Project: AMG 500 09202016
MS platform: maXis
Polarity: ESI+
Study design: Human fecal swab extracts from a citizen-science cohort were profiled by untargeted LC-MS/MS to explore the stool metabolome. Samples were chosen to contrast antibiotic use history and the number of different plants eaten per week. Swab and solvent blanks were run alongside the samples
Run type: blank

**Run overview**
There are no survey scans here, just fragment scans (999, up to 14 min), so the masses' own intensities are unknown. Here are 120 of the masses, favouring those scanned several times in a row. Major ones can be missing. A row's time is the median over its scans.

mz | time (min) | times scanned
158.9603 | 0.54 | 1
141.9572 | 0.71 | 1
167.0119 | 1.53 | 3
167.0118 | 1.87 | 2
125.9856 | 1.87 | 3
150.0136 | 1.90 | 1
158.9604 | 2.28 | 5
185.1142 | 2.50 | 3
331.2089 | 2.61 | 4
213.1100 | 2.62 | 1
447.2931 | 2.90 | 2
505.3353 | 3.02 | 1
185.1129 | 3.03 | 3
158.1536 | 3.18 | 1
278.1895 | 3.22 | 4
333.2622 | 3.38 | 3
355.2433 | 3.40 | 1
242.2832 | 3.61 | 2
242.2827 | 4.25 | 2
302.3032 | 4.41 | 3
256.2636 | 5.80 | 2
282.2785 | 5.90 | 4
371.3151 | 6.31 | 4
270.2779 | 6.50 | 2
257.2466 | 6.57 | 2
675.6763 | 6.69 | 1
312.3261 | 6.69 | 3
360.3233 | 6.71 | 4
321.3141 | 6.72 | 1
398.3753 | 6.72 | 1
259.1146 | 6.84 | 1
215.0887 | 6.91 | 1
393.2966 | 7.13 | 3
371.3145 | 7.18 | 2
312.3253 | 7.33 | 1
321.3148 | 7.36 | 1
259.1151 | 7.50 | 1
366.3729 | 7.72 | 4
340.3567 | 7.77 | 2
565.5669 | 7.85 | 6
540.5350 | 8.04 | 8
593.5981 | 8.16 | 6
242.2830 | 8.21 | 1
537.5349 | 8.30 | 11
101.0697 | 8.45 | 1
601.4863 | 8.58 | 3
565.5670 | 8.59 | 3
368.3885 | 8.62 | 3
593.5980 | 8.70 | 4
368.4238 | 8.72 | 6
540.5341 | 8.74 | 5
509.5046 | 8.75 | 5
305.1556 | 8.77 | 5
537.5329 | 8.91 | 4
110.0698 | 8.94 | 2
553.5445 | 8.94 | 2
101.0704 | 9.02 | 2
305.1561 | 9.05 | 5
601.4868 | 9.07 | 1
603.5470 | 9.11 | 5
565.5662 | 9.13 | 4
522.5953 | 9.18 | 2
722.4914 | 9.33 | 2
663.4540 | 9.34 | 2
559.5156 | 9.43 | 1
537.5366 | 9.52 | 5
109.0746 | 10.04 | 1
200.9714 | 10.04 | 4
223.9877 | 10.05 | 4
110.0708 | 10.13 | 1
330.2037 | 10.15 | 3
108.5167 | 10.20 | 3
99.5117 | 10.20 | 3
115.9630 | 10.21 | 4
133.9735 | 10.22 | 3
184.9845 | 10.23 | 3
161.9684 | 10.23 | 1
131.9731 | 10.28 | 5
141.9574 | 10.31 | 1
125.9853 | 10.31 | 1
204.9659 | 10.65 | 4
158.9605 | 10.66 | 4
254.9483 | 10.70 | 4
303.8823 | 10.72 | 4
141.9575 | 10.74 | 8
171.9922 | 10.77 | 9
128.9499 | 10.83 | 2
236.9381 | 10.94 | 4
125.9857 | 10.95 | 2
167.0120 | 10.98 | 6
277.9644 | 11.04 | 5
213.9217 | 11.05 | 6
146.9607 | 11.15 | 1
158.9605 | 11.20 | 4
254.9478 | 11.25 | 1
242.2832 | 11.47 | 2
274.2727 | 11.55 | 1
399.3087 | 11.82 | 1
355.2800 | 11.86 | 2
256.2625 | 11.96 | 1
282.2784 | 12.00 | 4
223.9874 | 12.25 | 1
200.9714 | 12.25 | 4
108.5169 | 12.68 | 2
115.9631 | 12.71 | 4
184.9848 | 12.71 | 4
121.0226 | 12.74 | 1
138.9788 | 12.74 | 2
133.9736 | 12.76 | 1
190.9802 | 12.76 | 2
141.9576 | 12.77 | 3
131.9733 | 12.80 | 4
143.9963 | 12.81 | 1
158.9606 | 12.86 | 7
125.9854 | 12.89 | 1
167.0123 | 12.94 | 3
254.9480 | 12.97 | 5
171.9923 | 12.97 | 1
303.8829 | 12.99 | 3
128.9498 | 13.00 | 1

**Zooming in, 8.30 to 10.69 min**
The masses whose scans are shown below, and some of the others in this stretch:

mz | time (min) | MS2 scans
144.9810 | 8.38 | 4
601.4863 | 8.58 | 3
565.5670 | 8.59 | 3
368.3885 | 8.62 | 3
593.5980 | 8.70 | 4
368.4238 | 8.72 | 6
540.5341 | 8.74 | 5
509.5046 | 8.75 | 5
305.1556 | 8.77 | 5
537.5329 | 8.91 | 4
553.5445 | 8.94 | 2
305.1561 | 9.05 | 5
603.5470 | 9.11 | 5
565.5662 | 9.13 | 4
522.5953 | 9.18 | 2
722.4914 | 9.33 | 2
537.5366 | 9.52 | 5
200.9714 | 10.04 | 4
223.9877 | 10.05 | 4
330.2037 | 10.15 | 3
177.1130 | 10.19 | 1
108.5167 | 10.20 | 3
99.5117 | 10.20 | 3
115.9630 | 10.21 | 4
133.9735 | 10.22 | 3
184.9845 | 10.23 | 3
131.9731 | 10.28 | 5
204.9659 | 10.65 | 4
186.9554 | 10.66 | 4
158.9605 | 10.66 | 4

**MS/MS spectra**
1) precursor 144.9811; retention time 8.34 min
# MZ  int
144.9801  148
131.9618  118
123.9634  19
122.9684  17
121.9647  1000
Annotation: Likely inorganic or metal-containing ion. Estimated probability 0.80.

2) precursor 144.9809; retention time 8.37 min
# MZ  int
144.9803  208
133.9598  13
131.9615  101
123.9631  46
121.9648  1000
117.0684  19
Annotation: Likely inorganic or metal-containing ion. Estimated probability 0.80.

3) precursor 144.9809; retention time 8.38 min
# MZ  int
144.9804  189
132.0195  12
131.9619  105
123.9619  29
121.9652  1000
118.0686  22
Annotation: Likely inorganic or metal-containing ion. Estimated probability 0.80.

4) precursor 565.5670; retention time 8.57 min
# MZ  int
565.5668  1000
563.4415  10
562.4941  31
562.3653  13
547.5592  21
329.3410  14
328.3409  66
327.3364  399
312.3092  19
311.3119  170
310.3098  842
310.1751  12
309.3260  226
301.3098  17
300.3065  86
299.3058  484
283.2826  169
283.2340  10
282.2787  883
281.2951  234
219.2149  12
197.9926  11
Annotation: [M+H]+ of C36H72N2O2; probably N-[2-(hexadecanoylamino)ethyl]octadecanamide, CCCCCCCCCCCCCCCCCC(=O)NCCNC(=O)CCCCCCCCCCCCCCC or a near isomer. Estimated probability 0.73. Likely class: Fatty Acyls.
Assigned peaks: 281.2951 C18H37N2+; 282.2787 C18H36NO+; 299.3058 C18H39N2O+; 309.3260 C20H41N2+; 310.3098 C20H40NO+; 327.3364 C20H43N2O+; 565.5668 precursor

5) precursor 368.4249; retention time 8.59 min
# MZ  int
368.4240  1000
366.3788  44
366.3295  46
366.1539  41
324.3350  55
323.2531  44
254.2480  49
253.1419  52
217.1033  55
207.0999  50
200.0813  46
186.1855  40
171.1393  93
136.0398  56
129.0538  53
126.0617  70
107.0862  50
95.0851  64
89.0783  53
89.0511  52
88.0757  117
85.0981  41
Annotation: Ion formula probably C25H54N+.

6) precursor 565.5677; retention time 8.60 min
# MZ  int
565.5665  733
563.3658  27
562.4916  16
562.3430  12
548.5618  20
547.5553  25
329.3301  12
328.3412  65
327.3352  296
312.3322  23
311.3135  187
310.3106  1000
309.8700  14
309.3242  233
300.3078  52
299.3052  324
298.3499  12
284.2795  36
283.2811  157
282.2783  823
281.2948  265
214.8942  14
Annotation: [M+H]+ of C36H72N2O2; probably N-[2-(hexadecanoylamino)ethyl]octadecanamide, CCCCCCCCCCCCCCCCCC(=O)NCCNC(=O)CCCCCCCCCCCCCCC or a near isomer. Estimated probability 0.73. Likely class: Fatty Acyls.
Assigned peaks: 281.2948 C18H37N2+; 282.2783 C18H36NO+; 299.3052 C18H39N2O+; 309.3242 C20H41N2+; 310.3106 C20H40NO+; 327.3352 C20H43N2O+; 565.5665 precursor

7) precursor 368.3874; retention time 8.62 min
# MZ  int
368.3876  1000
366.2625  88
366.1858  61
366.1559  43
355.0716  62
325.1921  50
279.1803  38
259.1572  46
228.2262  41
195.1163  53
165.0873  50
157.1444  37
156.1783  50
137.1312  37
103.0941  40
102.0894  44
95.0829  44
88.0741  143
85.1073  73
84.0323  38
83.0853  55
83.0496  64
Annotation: Ion formula probably C24H50NO+. This scan alone may not settle the call.

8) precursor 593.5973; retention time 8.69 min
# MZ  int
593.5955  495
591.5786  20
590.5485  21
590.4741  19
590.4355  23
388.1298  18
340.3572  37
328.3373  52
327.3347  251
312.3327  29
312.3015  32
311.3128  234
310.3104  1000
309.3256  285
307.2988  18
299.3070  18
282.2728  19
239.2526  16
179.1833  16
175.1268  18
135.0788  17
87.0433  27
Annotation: Tentatively CCCCCCCCCCCCCCCCCC(=O)NCCNC(=O)CCCCCCCCCCCCCCCCC or a related isomer (C38H76N2O2, [M+H]+). Estimated probability 0.52. Likely class: Fatty Acyls.
Assigned peaks: 309.3256 C20H41N2+; 310.3104 C20H40NO+; 327.3347 C20H43N2O+; 593.5955 precursor
Candidates for C38H76N2O2 [M+H]+, with the chance of each: CCCCCCCCCCCCCCCCCC(=O)NCCNC(=O)CCCCCCCCCCCCCCCCC: 43%; something else: 57%

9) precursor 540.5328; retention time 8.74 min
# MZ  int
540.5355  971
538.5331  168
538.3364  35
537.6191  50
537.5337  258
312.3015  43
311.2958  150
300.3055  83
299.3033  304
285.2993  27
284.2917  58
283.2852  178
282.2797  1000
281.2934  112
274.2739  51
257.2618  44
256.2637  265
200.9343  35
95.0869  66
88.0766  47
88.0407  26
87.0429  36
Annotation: Ion formula probably C34H70NO3+. This scan alone may not settle the call. Estimated probability 0.74.
Assigned peaks: 88.0766 C4H10NO+; 256.2637 C16H34NO+; 274.2739 C16H36NO2+; 282.2797 C18H36NO+; 311.2958 C20H39O2+; 540.5355 precursor

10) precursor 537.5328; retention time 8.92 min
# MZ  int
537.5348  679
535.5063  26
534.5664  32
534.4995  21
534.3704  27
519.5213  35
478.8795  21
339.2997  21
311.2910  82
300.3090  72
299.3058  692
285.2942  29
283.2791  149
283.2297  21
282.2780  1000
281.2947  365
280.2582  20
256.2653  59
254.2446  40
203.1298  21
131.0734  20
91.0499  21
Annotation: Tentatively N-[2-(hexadecanoylamino)ethyl]hexadecanamide, CCCCCCCCCCCCCCCC(=O)NCCNC(=O)CCCCCCCCCCCCCCC or a related isomer (C34H68N2O2, [M+H]+). Estimated probability 0.65. Likely class: Fatty Acyls.
Assigned peaks: 281.2947 C18H37N2+; 282.2780 C18H36NO+; 299.3058 C18H39N2O+; 537.5348 precursor

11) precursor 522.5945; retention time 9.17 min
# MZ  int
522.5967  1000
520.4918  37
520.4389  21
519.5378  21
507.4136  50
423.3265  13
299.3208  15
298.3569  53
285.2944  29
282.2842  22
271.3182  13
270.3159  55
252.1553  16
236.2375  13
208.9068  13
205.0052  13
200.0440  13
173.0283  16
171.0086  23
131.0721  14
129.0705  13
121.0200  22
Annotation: The ion is C36H76N+. This scan alone may not settle the call.

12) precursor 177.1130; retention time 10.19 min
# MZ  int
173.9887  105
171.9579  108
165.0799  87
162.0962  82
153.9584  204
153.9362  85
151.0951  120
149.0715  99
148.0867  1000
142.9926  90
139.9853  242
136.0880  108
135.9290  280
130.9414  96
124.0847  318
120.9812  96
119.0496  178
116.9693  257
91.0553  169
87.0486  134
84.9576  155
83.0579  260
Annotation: Ion formula probably C8H17O4+. The call may need more than this one scan. Much of the strong signal is not assigned to this ion.

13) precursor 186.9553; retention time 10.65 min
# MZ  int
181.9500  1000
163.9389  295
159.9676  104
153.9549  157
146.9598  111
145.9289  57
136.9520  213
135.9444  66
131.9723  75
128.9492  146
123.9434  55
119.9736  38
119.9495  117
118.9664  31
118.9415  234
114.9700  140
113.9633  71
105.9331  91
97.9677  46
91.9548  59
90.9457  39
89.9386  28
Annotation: Likely inorganic or metal-containing ion. Estimated probability 0.80.

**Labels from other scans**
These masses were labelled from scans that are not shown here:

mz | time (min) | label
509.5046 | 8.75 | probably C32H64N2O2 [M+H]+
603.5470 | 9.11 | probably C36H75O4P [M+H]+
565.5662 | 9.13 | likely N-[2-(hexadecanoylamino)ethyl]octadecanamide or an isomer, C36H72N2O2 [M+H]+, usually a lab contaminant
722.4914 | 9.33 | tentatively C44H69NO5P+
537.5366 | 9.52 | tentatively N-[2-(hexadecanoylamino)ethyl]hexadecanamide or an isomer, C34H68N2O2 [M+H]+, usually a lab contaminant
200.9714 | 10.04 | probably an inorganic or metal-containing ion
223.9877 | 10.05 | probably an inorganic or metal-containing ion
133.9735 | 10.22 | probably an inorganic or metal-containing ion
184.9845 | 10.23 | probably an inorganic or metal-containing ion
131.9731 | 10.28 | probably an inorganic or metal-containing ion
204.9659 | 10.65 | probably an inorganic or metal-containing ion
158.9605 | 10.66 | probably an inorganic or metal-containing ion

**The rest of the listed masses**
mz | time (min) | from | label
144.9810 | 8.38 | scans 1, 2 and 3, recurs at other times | probably an inorganic or metal-containing ion (perhaps background, or a peak's tail)
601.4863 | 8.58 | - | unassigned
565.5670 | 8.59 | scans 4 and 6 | likely N-[2-(hexadecanoylamino)ethyl]octadecanamide or an isomer, C36H72N2O2 [M+H]+, usually a lab contaminant
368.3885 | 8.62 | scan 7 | tentatively C24H50NO+
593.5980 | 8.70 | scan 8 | tentatively CCCCCCCCCCCCCCCCCC(=O)NCCNC(=O)CCCCCCCCCCCCCCCCC or an isomer, C38H76N2O2 [M+H]+, usually a lab contaminant
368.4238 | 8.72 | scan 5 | tentatively C25H54N+
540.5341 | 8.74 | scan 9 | tentatively C34H70NO3+
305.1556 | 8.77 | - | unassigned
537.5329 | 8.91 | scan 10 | tentatively N-[2-(hexadecanoylamino)ethyl]hexadecanamide or an isomer, C34H68N2O2 [M+H]+, usually a lab contaminant
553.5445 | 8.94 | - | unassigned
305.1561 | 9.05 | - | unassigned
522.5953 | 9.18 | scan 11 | probably C36H76N+
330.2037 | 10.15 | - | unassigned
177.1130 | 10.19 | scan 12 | tentatively C8H17O4+ (the spectrum may be mixed)
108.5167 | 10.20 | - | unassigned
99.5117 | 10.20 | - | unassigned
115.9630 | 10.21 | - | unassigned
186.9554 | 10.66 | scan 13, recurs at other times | probably an inorganic or metal-containing ion (perhaps background, or a peak's tail)